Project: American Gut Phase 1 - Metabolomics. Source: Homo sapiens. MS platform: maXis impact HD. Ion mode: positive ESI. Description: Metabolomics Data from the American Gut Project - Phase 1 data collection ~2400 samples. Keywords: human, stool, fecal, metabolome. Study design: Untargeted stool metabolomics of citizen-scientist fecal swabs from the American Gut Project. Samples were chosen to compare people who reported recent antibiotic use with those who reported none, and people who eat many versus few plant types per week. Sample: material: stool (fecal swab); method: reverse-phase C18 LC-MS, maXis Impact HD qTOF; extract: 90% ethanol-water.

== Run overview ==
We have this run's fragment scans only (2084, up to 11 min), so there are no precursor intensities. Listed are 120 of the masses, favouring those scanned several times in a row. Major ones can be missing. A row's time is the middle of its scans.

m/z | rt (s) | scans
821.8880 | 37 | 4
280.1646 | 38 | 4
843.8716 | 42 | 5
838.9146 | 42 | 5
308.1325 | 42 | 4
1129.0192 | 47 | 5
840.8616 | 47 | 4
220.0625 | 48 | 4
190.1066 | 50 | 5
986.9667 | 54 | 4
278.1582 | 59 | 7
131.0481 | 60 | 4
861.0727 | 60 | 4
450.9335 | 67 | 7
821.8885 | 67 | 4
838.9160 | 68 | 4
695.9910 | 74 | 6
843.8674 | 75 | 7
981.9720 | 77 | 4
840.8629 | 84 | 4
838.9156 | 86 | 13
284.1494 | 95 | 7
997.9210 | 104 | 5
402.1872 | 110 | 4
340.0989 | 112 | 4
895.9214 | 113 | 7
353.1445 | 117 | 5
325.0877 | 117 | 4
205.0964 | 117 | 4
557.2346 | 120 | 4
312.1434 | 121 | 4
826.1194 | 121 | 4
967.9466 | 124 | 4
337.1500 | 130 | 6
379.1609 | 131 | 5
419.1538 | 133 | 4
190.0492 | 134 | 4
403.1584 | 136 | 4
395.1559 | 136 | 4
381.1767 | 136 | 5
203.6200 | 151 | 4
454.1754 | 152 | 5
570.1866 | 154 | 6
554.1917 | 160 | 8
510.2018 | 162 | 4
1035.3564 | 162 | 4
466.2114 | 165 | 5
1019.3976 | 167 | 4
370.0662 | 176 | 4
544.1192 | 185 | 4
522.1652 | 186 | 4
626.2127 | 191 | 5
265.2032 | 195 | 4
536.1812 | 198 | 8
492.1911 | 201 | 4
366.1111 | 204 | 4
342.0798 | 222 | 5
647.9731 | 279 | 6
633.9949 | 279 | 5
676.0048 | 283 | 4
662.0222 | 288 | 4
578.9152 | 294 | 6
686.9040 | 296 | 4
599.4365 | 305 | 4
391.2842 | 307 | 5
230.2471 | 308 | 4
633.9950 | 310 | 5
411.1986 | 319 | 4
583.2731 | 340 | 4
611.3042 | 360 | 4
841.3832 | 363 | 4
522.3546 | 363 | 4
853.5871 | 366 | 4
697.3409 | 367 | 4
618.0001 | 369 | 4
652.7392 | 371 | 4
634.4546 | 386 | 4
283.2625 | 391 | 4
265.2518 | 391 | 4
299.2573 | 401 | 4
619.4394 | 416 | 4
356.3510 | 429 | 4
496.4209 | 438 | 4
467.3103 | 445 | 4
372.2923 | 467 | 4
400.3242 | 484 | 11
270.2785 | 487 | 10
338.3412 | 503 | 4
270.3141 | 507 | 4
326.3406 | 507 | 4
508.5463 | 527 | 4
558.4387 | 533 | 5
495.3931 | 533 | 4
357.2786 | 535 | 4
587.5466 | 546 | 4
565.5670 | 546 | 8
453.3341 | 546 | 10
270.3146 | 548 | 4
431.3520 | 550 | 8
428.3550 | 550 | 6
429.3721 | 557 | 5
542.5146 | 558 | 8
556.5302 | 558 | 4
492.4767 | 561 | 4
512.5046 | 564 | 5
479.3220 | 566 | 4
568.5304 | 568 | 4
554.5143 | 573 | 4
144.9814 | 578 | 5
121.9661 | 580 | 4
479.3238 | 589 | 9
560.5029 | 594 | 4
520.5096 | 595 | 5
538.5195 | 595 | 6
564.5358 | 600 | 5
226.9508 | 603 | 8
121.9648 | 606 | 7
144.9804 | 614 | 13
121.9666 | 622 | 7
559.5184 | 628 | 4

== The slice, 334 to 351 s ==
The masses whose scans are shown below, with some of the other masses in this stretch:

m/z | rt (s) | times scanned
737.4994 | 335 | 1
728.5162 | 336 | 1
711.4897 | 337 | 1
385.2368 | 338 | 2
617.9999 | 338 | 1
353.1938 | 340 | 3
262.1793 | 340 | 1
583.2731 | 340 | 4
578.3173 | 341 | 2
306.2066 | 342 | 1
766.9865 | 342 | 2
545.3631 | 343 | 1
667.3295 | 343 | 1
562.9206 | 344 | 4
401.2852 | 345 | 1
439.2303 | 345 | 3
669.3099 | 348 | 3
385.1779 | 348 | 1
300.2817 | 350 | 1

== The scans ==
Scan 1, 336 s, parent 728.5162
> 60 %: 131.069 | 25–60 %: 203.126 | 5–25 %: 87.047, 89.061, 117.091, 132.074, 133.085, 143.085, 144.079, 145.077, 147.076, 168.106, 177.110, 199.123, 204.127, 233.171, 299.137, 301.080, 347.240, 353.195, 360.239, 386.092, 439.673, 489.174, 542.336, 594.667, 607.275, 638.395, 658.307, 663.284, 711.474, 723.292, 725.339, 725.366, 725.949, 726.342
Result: Best ion formula, uncertain: C36H74NO13+. This spectrum alone may not be enough to confirm it. (p = 0.62).
Peaks: m/z 353.195 C19H29O6+; m/z 347.240 C18H35O6+; m/z 203.126 C10H19O4+; m/z 143.085 C11H11+; m/z 133.085 C6H13O3+; m/z 131.069 C6H11O3+; m/z 117.091 C6H13O2+
Chance of each structure for C36H70O13 [M+NH4]+: CCCCCCCCCC(=O)OCCOCCOCCOCCOCCOCCOCCOCCOCCOCCOC(=O)CCCCC, p=9%; CCCCC(CC)C(=O)OCCOCCOCCOCCOCCOCCOCCOCCOCCOCCOC(=O)C(CC)CCCC, p=6%; CCCCCCCC(=O)OCCOCCOCCOCCOCCOCCOCCOCCOCCOCCOC(=O)C(CC)CCCC, p=3%; not listed, p=82%

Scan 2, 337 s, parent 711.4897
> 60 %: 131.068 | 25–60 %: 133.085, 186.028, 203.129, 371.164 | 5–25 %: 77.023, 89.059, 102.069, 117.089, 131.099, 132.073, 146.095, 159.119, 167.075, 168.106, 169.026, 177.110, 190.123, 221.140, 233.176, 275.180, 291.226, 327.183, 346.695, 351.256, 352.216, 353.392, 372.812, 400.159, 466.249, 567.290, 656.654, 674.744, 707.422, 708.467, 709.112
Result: Low-mass fragments fit 146.095 C10H12N+, 89.059 C4H9O2+, 77.023 C2H5O3+.

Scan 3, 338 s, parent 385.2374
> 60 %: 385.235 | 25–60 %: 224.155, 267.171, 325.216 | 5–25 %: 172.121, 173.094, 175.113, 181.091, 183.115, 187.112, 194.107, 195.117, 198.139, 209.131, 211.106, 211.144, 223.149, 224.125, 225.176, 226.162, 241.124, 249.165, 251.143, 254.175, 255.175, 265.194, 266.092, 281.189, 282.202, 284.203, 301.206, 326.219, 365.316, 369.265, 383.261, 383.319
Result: The ion is C24H33O4+.

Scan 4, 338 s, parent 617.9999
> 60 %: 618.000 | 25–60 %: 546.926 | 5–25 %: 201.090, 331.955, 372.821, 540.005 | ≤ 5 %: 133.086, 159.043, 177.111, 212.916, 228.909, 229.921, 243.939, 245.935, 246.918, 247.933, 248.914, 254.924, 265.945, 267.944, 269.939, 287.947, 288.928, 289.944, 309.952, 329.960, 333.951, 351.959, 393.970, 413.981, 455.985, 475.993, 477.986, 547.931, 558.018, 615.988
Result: Reads as inorganic or metal-containing ion. (p = 0.80)

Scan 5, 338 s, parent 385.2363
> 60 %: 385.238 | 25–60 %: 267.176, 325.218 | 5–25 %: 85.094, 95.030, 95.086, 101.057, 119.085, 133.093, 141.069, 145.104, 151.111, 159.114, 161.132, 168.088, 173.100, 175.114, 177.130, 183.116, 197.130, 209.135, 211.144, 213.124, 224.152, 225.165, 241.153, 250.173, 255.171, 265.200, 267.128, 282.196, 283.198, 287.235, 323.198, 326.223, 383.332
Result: Low-mass fragments fit 161.132 C12H17+, 141.069 C11H9+, 119.085 C9H11+, 95.086 C7H11+.

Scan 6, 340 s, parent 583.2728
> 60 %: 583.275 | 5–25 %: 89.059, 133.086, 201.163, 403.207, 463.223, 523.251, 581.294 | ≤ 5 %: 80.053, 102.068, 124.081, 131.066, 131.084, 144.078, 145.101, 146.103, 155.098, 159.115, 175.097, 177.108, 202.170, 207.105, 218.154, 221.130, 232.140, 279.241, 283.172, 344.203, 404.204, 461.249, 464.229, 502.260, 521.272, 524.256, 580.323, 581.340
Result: Neutral losses: C2H4O2 to 523.251, C6H12O6 to 403.207. Low-mass fragments fit 145.101 C11H13+, 133.086 C6H13O3+, 131.084 C10H11+, 89.059 C4H9O2+.

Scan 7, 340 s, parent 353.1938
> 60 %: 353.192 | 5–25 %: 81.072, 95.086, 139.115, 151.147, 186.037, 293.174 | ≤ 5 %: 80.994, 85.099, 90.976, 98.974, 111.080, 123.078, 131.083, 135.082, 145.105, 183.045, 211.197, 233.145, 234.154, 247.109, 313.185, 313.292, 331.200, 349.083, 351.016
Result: Best ion formula, uncertain: C17H30NaO6+.

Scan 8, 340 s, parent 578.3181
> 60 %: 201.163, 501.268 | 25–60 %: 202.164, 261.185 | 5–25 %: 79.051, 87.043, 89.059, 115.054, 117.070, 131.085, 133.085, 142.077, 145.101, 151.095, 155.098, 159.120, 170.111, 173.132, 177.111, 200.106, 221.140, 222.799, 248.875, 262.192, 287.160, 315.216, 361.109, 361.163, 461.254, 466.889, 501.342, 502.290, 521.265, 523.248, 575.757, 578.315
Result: Best ion formula, uncertain: C27H48NO12+. A better scan would help confirm this. (p = 0.81).
Peaks: m/z 578.315 C27H48NO12+ (precursor); m/z 501.268 C25H41O10+ loss of C2H7NO2; m/z 461.254 C19H41O12+; m/z 361.109 C15H21O10+; m/z 315.216 C17H31O5+; m/z 262.192 C17H26O2+•; m/z 261.185 C17H25O2+; m/z 201.163 C15H21+; m/z 200.106 C13H14NO+; m/z 173.132 C13H17+; m/z 151.095 C6H15O4+; m/z 145.101 C11H13+; m/z 142.077 C11H10+•; m/z 133.085 C6H13O3+; m/z 131.085 C10H11+; m/z 117.070 C9H9+; m/z 115.054 C9H7+; m/z 89.059 C4H9O2+; m/z 87.043 C4H7O2+

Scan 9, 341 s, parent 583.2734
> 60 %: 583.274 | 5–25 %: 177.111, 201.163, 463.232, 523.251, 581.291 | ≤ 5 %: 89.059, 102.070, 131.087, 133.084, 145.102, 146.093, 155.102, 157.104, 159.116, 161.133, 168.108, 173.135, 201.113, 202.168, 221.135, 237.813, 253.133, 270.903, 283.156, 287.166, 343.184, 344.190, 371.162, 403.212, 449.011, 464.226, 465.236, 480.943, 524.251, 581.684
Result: Neutral losses: C2H4O2 to 523.251. Low-mass fragments fit 159.116 C12H15+, 89.059 C4H9O2+.

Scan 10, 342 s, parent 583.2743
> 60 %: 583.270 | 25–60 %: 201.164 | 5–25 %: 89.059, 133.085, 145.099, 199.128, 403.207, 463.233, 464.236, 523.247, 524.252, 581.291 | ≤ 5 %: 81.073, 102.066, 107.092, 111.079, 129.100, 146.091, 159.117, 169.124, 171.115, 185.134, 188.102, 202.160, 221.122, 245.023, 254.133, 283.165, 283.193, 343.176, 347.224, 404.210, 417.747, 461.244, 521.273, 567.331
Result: Best ion formula, uncertain: C27H44NaO12+. A better scan would help confirm this. (p = 0.89).
Peaks: m/z 583.270 C27H44NaO12+ (precursor); m/z 523.247 C25H40NaO10+ loss of C2H4O2; m/z 463.233 C25H35O8+; m/z 403.207 C21H32NaO6+; m/z 283.165 C17H24NaO2+; m/z 201.164 C15H21+; m/z 171.115 C13H15+; m/z 133.085 C6H13O3+; m/z 111.079 C7H11O+; m/z 89.059 C4H9O2+

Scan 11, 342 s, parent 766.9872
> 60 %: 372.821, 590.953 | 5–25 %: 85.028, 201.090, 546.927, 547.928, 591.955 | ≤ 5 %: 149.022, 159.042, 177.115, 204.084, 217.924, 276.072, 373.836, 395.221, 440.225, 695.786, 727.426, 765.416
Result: Neutral losses: C6H8O6 to 590.953. Low-mass fragments fit 85.028 C4H5O2+.

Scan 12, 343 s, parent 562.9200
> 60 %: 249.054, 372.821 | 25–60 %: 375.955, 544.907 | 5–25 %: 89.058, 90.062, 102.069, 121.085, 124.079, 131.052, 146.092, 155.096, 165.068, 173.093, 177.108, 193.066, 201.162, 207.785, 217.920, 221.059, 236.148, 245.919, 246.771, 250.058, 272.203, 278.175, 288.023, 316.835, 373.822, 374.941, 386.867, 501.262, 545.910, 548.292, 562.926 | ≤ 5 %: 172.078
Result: Neutral losses: H2O to 544.907. Low-mass fragments fit 121.085 C5H13O3+.

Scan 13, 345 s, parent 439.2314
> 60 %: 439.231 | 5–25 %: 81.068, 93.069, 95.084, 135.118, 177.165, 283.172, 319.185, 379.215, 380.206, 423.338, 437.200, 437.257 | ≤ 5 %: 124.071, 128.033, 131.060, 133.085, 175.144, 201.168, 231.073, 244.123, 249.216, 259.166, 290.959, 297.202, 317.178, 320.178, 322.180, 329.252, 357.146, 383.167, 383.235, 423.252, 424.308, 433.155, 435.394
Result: Best ion formula, uncertain: C21H36NaO8+. A better scan would help confirm this.

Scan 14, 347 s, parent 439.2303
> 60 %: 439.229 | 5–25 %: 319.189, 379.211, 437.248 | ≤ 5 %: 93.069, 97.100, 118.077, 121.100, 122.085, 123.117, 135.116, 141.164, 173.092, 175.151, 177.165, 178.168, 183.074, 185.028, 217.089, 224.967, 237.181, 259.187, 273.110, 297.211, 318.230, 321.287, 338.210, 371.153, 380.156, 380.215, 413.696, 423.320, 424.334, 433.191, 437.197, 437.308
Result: Best ion formula, uncertain: C21H36NaO8+. (p = 0.57).
Peaks: m/z 439.229 C21H36NaO8+ (precursor); m/z 379.211 C21H31O6+; m/z 319.189 C19H27O4+; m/z 259.187 C14H27O4+; m/z 237.181 C13H26NaO2+; m/z 185.028 C4H9O8+; m/z 173.092 C10H14NaO+; m/z 141.164 C10H21+; m/z 135.116 C10H15+; m/z 123.117 C9H15+; m/z 121.100 C9H13+; m/z 97.100 C7H13+; m/z 93.069 C7H9+

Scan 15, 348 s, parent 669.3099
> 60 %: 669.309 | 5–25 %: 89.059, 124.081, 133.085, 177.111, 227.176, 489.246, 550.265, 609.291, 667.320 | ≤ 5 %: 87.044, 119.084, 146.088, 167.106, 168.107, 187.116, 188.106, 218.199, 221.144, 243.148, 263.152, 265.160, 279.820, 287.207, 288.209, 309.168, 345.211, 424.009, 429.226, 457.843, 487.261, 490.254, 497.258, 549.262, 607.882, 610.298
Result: Best ion formula, uncertain: C31H50NaO14+. A better scan would help confirm this.

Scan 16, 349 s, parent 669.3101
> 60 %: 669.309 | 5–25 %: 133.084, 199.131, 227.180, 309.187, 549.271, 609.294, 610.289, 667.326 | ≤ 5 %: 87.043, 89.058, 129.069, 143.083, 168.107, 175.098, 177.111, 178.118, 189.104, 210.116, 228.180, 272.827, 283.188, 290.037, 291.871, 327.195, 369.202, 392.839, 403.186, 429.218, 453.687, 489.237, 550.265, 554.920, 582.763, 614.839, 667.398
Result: Best ion formula, uncertain: C31H50NaO14+. A better scan would help confirm this.

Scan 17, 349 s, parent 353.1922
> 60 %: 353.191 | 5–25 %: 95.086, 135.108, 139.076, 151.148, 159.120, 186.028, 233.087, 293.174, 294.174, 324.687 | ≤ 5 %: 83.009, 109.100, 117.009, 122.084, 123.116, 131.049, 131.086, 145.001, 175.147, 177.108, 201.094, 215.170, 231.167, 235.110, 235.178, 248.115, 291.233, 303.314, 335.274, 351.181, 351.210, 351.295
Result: The ion is C17H30NaO6+. A better scan would help confirm this.

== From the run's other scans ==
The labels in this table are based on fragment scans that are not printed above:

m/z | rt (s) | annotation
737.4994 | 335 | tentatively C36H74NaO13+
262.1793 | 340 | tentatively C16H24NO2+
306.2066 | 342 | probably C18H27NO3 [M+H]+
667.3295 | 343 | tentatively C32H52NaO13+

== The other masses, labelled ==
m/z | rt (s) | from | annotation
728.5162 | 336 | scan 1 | tentatively C36H74NO13+
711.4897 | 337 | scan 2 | unassigned
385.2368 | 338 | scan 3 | probably C24H33O4+
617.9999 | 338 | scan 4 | probably an inorganic or metal-containing ion
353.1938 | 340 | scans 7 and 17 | tentatively C17H30NaO6+
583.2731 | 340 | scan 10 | tentatively C27H44NaO12+
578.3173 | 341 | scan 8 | tentatively C27H48NO12+
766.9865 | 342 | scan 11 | unassigned
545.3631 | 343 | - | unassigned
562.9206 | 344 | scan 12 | unassigned
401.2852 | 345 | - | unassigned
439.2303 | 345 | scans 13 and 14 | tentatively C21H36NaO8+
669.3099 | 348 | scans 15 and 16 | tentatively C31H50NaO14+
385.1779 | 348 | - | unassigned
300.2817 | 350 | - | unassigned